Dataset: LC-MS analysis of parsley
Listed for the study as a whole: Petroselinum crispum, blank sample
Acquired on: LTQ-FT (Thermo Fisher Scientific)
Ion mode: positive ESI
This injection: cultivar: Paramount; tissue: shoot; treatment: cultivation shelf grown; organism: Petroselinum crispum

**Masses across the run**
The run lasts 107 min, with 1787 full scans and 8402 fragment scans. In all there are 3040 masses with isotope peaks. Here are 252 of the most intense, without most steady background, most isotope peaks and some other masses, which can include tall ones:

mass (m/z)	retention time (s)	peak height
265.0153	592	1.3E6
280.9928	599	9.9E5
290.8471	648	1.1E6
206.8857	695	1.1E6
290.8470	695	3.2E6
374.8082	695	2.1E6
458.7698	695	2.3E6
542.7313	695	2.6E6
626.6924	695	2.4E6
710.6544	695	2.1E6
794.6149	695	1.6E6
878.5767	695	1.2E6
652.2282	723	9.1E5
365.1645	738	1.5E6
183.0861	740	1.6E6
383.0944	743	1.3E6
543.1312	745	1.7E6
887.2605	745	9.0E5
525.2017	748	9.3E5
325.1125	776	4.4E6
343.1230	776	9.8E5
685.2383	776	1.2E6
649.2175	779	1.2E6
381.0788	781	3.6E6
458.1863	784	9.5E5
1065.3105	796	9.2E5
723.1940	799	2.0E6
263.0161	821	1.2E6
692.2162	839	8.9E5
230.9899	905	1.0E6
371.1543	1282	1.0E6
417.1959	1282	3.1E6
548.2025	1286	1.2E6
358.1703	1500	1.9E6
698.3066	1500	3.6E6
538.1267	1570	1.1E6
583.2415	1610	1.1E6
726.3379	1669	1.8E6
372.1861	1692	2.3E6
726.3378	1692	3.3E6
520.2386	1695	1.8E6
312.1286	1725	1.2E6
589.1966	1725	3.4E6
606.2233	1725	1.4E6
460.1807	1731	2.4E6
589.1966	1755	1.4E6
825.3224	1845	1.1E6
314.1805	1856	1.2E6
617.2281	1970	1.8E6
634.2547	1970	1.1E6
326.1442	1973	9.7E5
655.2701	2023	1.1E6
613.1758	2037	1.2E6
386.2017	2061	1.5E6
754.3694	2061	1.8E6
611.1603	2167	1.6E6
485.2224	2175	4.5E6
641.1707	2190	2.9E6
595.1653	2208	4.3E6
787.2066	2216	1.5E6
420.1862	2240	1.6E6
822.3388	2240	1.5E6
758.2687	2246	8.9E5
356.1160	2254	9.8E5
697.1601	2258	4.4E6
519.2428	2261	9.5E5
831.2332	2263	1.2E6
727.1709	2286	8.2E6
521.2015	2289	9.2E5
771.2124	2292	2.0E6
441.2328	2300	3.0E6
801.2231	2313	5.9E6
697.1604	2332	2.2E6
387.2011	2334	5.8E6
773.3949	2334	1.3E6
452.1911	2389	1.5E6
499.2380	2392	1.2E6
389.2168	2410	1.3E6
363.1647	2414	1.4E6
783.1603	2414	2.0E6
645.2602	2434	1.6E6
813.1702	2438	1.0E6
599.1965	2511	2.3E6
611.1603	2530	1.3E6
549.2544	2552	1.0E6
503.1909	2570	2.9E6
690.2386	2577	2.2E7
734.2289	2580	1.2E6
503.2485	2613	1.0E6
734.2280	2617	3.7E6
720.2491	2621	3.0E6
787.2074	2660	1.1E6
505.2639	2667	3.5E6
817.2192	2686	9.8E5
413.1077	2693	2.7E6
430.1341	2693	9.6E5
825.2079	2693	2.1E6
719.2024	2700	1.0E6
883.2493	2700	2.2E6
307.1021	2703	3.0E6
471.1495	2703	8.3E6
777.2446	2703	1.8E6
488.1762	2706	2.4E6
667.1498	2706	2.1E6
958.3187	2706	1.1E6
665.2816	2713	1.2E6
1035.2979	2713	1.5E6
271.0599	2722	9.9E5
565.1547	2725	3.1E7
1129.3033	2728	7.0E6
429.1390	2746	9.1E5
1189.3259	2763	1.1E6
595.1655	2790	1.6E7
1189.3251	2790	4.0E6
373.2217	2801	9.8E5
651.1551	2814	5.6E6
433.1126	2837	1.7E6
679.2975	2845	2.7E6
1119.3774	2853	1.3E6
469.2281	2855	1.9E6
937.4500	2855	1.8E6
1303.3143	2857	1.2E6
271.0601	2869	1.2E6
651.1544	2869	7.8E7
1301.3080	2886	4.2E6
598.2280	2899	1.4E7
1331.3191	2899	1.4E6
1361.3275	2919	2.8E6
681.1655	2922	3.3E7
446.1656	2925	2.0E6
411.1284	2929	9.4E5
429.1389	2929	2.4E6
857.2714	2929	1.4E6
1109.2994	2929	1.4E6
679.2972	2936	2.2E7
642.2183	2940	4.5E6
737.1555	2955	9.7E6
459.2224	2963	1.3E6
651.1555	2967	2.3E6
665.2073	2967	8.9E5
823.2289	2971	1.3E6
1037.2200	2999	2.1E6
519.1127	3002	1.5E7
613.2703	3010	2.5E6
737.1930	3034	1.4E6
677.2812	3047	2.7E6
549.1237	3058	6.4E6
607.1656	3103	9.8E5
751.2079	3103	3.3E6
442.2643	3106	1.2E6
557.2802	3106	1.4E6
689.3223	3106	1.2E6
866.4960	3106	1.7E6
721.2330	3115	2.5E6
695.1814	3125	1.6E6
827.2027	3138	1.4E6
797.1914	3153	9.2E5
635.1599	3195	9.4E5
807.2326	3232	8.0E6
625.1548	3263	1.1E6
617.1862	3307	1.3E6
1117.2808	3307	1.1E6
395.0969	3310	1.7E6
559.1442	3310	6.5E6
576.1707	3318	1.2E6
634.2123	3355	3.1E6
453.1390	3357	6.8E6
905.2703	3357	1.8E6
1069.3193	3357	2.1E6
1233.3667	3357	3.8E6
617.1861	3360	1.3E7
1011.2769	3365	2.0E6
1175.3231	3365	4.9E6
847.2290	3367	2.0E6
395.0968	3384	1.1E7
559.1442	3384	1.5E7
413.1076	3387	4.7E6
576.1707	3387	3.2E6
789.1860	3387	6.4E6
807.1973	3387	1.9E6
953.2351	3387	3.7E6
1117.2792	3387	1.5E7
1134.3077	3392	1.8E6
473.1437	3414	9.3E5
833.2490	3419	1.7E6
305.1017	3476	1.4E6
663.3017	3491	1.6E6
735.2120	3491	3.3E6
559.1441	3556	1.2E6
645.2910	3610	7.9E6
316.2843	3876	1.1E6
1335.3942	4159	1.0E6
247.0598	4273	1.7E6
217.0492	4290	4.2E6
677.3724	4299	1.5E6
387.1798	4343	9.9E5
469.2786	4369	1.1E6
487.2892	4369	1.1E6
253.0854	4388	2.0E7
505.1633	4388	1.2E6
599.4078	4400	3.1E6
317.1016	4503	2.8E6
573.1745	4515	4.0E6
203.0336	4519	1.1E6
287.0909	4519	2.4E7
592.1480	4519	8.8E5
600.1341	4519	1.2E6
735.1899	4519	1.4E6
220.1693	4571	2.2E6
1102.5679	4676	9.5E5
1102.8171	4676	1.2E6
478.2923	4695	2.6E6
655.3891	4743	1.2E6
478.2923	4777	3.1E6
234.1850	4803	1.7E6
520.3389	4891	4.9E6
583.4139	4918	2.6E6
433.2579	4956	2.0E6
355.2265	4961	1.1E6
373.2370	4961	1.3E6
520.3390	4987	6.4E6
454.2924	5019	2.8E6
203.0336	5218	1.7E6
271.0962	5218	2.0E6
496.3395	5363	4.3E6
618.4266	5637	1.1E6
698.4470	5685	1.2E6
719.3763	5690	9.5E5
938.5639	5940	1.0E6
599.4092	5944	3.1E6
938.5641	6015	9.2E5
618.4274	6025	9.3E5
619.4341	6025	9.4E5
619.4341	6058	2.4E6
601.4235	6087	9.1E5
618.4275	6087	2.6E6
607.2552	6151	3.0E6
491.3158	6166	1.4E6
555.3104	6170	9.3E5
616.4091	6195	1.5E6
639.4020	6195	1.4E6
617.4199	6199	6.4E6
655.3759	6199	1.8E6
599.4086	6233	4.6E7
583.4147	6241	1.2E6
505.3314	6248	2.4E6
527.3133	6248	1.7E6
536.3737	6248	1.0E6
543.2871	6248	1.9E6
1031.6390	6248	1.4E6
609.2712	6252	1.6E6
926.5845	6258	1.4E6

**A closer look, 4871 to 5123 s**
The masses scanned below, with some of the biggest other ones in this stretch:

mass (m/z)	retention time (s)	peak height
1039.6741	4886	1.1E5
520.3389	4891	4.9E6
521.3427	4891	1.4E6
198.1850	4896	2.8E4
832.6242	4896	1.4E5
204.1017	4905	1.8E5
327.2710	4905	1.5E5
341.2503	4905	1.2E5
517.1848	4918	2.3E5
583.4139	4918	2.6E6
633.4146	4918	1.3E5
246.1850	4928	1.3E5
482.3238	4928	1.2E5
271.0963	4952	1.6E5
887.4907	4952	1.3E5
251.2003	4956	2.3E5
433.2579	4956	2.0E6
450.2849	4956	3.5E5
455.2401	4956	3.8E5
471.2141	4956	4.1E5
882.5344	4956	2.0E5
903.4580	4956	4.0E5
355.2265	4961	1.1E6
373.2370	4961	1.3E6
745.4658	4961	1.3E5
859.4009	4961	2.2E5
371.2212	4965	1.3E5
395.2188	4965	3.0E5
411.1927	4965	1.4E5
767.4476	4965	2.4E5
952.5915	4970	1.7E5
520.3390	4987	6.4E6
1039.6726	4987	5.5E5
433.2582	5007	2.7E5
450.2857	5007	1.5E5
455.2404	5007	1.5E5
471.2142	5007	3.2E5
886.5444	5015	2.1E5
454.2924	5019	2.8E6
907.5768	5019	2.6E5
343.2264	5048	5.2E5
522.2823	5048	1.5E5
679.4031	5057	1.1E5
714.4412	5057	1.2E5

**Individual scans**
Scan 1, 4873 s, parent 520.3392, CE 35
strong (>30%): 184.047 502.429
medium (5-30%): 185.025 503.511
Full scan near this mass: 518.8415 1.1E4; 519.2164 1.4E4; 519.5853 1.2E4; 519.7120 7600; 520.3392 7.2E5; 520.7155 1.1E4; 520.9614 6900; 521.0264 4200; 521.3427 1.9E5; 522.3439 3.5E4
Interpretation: Ion formula probably C26H51NO7P+. A better scan would help confirm this. Some main peaks are unassigned, so the spectrum may be mixed.

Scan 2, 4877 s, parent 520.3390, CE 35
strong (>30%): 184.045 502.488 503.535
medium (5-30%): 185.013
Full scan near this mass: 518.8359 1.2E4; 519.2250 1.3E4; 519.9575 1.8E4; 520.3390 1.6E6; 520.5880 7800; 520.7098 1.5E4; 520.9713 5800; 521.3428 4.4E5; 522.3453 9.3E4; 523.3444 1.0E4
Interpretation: Ion formula probably C26H51NO7P+.

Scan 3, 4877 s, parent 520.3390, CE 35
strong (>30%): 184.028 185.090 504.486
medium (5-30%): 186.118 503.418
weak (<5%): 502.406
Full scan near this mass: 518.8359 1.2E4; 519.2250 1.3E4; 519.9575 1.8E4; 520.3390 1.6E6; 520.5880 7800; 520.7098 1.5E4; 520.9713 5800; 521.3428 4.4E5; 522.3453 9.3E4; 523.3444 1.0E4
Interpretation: Ion formula probably C26H51NO7P+. A better scan would help confirm this. Some main peaks are unassigned, so the spectrum may be mixed.

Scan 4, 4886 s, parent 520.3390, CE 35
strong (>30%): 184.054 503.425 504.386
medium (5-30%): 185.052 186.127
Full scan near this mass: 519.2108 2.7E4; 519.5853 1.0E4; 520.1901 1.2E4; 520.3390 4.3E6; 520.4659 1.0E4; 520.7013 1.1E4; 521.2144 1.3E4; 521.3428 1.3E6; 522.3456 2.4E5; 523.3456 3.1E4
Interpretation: Ion formula probably C26H51NO7P+. A better scan would help confirm this. Some main peaks are unassigned, so the spectrum may be mixed.

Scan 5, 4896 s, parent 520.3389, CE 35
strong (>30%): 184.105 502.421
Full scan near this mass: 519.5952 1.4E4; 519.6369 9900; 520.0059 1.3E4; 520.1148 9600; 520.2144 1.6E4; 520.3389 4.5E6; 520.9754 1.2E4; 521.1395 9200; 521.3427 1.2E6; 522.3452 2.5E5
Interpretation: Ion formula probably C26H51NO7P+. A better scan would help confirm this. Some main peaks are unassigned, so the spectrum may be mixed.

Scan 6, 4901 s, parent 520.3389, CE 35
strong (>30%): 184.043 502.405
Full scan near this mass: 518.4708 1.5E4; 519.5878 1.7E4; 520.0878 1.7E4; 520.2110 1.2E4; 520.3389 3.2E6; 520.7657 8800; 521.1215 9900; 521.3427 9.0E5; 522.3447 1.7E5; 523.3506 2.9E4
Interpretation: Ion formula probably C26H51NO7P+. A better scan would help confirm this.

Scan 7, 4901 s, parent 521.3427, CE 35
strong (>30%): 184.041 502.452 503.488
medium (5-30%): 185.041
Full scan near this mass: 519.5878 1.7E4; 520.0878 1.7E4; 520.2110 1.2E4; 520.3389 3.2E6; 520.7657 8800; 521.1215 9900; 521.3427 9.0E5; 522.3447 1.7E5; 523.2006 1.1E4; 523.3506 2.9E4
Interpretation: Ion formula probably C26H51NO7P+. The selected precursor is its M+1 isotope peak.

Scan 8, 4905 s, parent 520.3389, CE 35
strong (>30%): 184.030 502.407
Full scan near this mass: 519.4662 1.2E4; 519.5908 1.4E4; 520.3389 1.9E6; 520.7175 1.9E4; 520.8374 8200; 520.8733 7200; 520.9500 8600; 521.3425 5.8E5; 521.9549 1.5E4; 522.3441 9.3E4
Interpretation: Ion formula probably C26H51NO7P+. A better scan would help confirm this.

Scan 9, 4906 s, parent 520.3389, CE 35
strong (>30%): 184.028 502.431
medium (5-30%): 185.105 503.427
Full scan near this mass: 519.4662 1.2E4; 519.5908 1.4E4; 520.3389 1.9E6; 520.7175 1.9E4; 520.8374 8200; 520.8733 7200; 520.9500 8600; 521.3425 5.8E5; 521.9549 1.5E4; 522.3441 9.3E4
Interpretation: Ion formula probably C26H51NO7P+. A better scan would help confirm this.
Fragment ions: 184.028 C8H9O3P+•

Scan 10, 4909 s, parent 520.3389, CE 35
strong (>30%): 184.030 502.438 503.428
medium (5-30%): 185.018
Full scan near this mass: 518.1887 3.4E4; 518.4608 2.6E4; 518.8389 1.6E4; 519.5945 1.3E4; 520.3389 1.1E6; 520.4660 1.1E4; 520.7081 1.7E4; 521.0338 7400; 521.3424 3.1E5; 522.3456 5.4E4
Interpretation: Ion formula probably C26H51NO7P+. Likely class: Glycerophospholipids.

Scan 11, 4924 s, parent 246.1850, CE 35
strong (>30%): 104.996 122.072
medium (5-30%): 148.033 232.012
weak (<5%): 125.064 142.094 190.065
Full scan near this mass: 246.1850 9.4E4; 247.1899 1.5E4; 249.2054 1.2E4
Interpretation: Ion formula probably C16H24NO+.

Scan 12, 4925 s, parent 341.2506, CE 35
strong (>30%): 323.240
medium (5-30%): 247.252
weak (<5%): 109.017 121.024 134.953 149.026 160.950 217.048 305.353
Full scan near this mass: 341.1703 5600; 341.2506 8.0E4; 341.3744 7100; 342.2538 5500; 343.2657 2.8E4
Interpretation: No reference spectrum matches. Candidate ion formulas, none certain: C20H37O2S+ 0.09. Precursor loses H2O to 323.240.

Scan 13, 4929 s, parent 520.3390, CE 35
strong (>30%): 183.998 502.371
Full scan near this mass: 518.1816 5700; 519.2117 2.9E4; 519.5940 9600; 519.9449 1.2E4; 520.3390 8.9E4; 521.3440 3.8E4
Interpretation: Ion formula probably C26H51NO7P+. A better scan would help confirm this. Some main peaks are unassigned, so the spectrum may be mixed.

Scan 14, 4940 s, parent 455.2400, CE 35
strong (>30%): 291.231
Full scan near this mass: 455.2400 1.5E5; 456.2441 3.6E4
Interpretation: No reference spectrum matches. Candidate ion formulas, none certain: C25H36NaO6+ 0.32.

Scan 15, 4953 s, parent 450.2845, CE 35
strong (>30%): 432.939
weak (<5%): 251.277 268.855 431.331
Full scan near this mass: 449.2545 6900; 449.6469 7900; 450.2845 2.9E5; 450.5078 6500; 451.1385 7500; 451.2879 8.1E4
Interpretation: Ion formula probably C25H40NO6+. Some main peaks are unassigned, so the spectrum may be mixed.

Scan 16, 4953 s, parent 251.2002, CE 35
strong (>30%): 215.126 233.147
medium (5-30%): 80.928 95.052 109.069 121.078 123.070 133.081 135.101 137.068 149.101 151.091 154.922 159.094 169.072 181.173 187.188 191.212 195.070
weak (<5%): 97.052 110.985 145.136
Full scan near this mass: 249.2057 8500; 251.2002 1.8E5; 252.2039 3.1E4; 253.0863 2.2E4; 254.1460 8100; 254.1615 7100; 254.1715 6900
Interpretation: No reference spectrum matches. Formula: undetermined.

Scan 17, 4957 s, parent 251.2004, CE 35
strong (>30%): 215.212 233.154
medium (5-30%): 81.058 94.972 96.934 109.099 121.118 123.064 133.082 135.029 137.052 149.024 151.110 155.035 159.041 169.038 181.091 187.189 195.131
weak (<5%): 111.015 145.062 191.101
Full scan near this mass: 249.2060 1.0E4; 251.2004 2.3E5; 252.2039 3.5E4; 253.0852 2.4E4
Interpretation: Ion formula probably C16H27O2+. The call may need more than this one scan. Some main peaks are unassigned, so the spectrum may be mixed.

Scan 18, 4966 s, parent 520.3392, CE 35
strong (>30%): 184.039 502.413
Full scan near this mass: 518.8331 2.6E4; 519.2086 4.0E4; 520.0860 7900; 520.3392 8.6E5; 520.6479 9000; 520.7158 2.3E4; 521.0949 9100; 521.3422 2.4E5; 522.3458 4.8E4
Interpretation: Ion formula probably C26H51NO7P+. Some main peaks are unassigned, so the spectrum may be mixed.

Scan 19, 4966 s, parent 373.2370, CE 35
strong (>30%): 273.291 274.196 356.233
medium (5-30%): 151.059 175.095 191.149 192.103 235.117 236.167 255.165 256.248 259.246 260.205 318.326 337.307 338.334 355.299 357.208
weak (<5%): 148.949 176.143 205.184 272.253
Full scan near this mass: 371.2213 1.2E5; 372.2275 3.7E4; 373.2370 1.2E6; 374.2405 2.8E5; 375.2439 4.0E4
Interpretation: Ion formula probably C23H33O4+. Some main peaks are unassigned, so the spectrum may be mixed.

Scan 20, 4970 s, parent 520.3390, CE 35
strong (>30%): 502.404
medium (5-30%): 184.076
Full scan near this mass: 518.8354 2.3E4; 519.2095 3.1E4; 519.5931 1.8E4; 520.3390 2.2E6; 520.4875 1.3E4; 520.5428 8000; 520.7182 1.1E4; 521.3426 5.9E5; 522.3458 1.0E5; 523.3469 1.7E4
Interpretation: Ion formula probably C26H51NO7P+. A better scan would help confirm this. Some main peaks are unassigned, so the spectrum may be mixed.

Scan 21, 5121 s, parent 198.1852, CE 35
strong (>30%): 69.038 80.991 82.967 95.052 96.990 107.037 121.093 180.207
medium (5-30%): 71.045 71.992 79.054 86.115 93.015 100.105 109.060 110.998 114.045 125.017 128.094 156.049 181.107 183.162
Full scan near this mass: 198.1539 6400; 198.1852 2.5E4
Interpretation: Ion formula probably C12H24NO+. Some main peaks are unassigned, so the spectrum may be mixed.

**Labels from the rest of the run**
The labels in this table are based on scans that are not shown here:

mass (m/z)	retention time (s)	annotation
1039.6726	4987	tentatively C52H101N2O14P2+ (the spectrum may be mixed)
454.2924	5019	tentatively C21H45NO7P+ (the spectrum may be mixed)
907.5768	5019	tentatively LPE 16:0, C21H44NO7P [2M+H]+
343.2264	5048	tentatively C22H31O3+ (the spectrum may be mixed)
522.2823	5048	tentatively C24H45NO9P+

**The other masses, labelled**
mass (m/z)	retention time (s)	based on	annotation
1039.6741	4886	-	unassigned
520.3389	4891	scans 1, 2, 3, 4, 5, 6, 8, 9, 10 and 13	tentatively C26H51NO7P+ (the spectrum may be mixed)
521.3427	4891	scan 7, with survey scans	probably an isotope peak of 520.3389
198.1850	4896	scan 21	tentatively C12H24NO+ (the spectrum may be mixed)
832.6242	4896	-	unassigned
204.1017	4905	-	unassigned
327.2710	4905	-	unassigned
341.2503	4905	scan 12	unassigned
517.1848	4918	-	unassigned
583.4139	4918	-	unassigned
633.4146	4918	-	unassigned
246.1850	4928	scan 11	tentatively C16H24NO+
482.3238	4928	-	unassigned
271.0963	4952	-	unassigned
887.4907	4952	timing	probably [2M+Na]+ of the molecule that gives 450.2849 (tentatively C25H36O6)
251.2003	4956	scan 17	tentatively C16H27O2+ (the spectrum may be mixed)
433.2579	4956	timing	probably [M+H]+ of the molecule that gives 450.2849 (tentatively C25H36O6)
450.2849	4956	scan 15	tentatively C25H40NO6+ (the spectrum may be mixed), which with 433.2579, 455.2401, 471.2141, 887.4907 and 882.5344 fits [M+NH4]+ of C25H36O6
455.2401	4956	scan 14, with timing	probably [M+Na]+ of the molecule that gives 450.2849 (tentatively C25H36O6)
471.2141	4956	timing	probably [M+K]+ of the molecule that gives 450.2849 (tentatively C25H36O6)
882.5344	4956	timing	probably [2M+NH4]+ of the molecule that gives 450.2849 (tentatively C25H36O6)
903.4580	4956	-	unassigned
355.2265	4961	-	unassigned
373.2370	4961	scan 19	tentatively C23H33O4+ (the spectrum may be mixed), which with 395.2188, 411.1927, 745.4658 and 767.4476 fits [M+H]+ of C23H32O4
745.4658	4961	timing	probably [2M+H]+ of the molecule that gives 373.2370 (tentatively C23H32O4)
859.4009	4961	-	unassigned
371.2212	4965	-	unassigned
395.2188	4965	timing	probably [M+Na]+ of the molecule that gives 373.2370 (tentatively C23H32O4)
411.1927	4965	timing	probably [M+K]+ of the molecule that gives 373.2370 (tentatively C23H32O4)
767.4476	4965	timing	probably [2M+Na]+ of the molecule that gives 373.2370 (tentatively C23H32O4)
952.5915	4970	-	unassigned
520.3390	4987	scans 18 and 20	tentatively C26H51NO7P+ (the spectrum may be mixed)
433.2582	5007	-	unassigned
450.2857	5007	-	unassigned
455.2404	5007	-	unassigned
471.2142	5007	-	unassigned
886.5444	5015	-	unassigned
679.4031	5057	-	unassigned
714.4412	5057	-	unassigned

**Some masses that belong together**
- At 4956 s, 6 masses probably come from one molecule, C25H36O6: 450.2849 [M+NH4]+, 433.2579 [M+H]+, 455.2401 [M+Na]+, 471.2141 [M+K]+, 887.4907 [2M+Na]+ and 882.5344 [2M+NH4]+.
- At 4961 s, 5 masses probably come from one molecule, C23H32O4: 373.2370 [M+H]+, 395.2188 [M+Na]+, 411.1927 [M+K]+, 745.4658 [2M+H]+ and 767.4476 [2M+Na]+.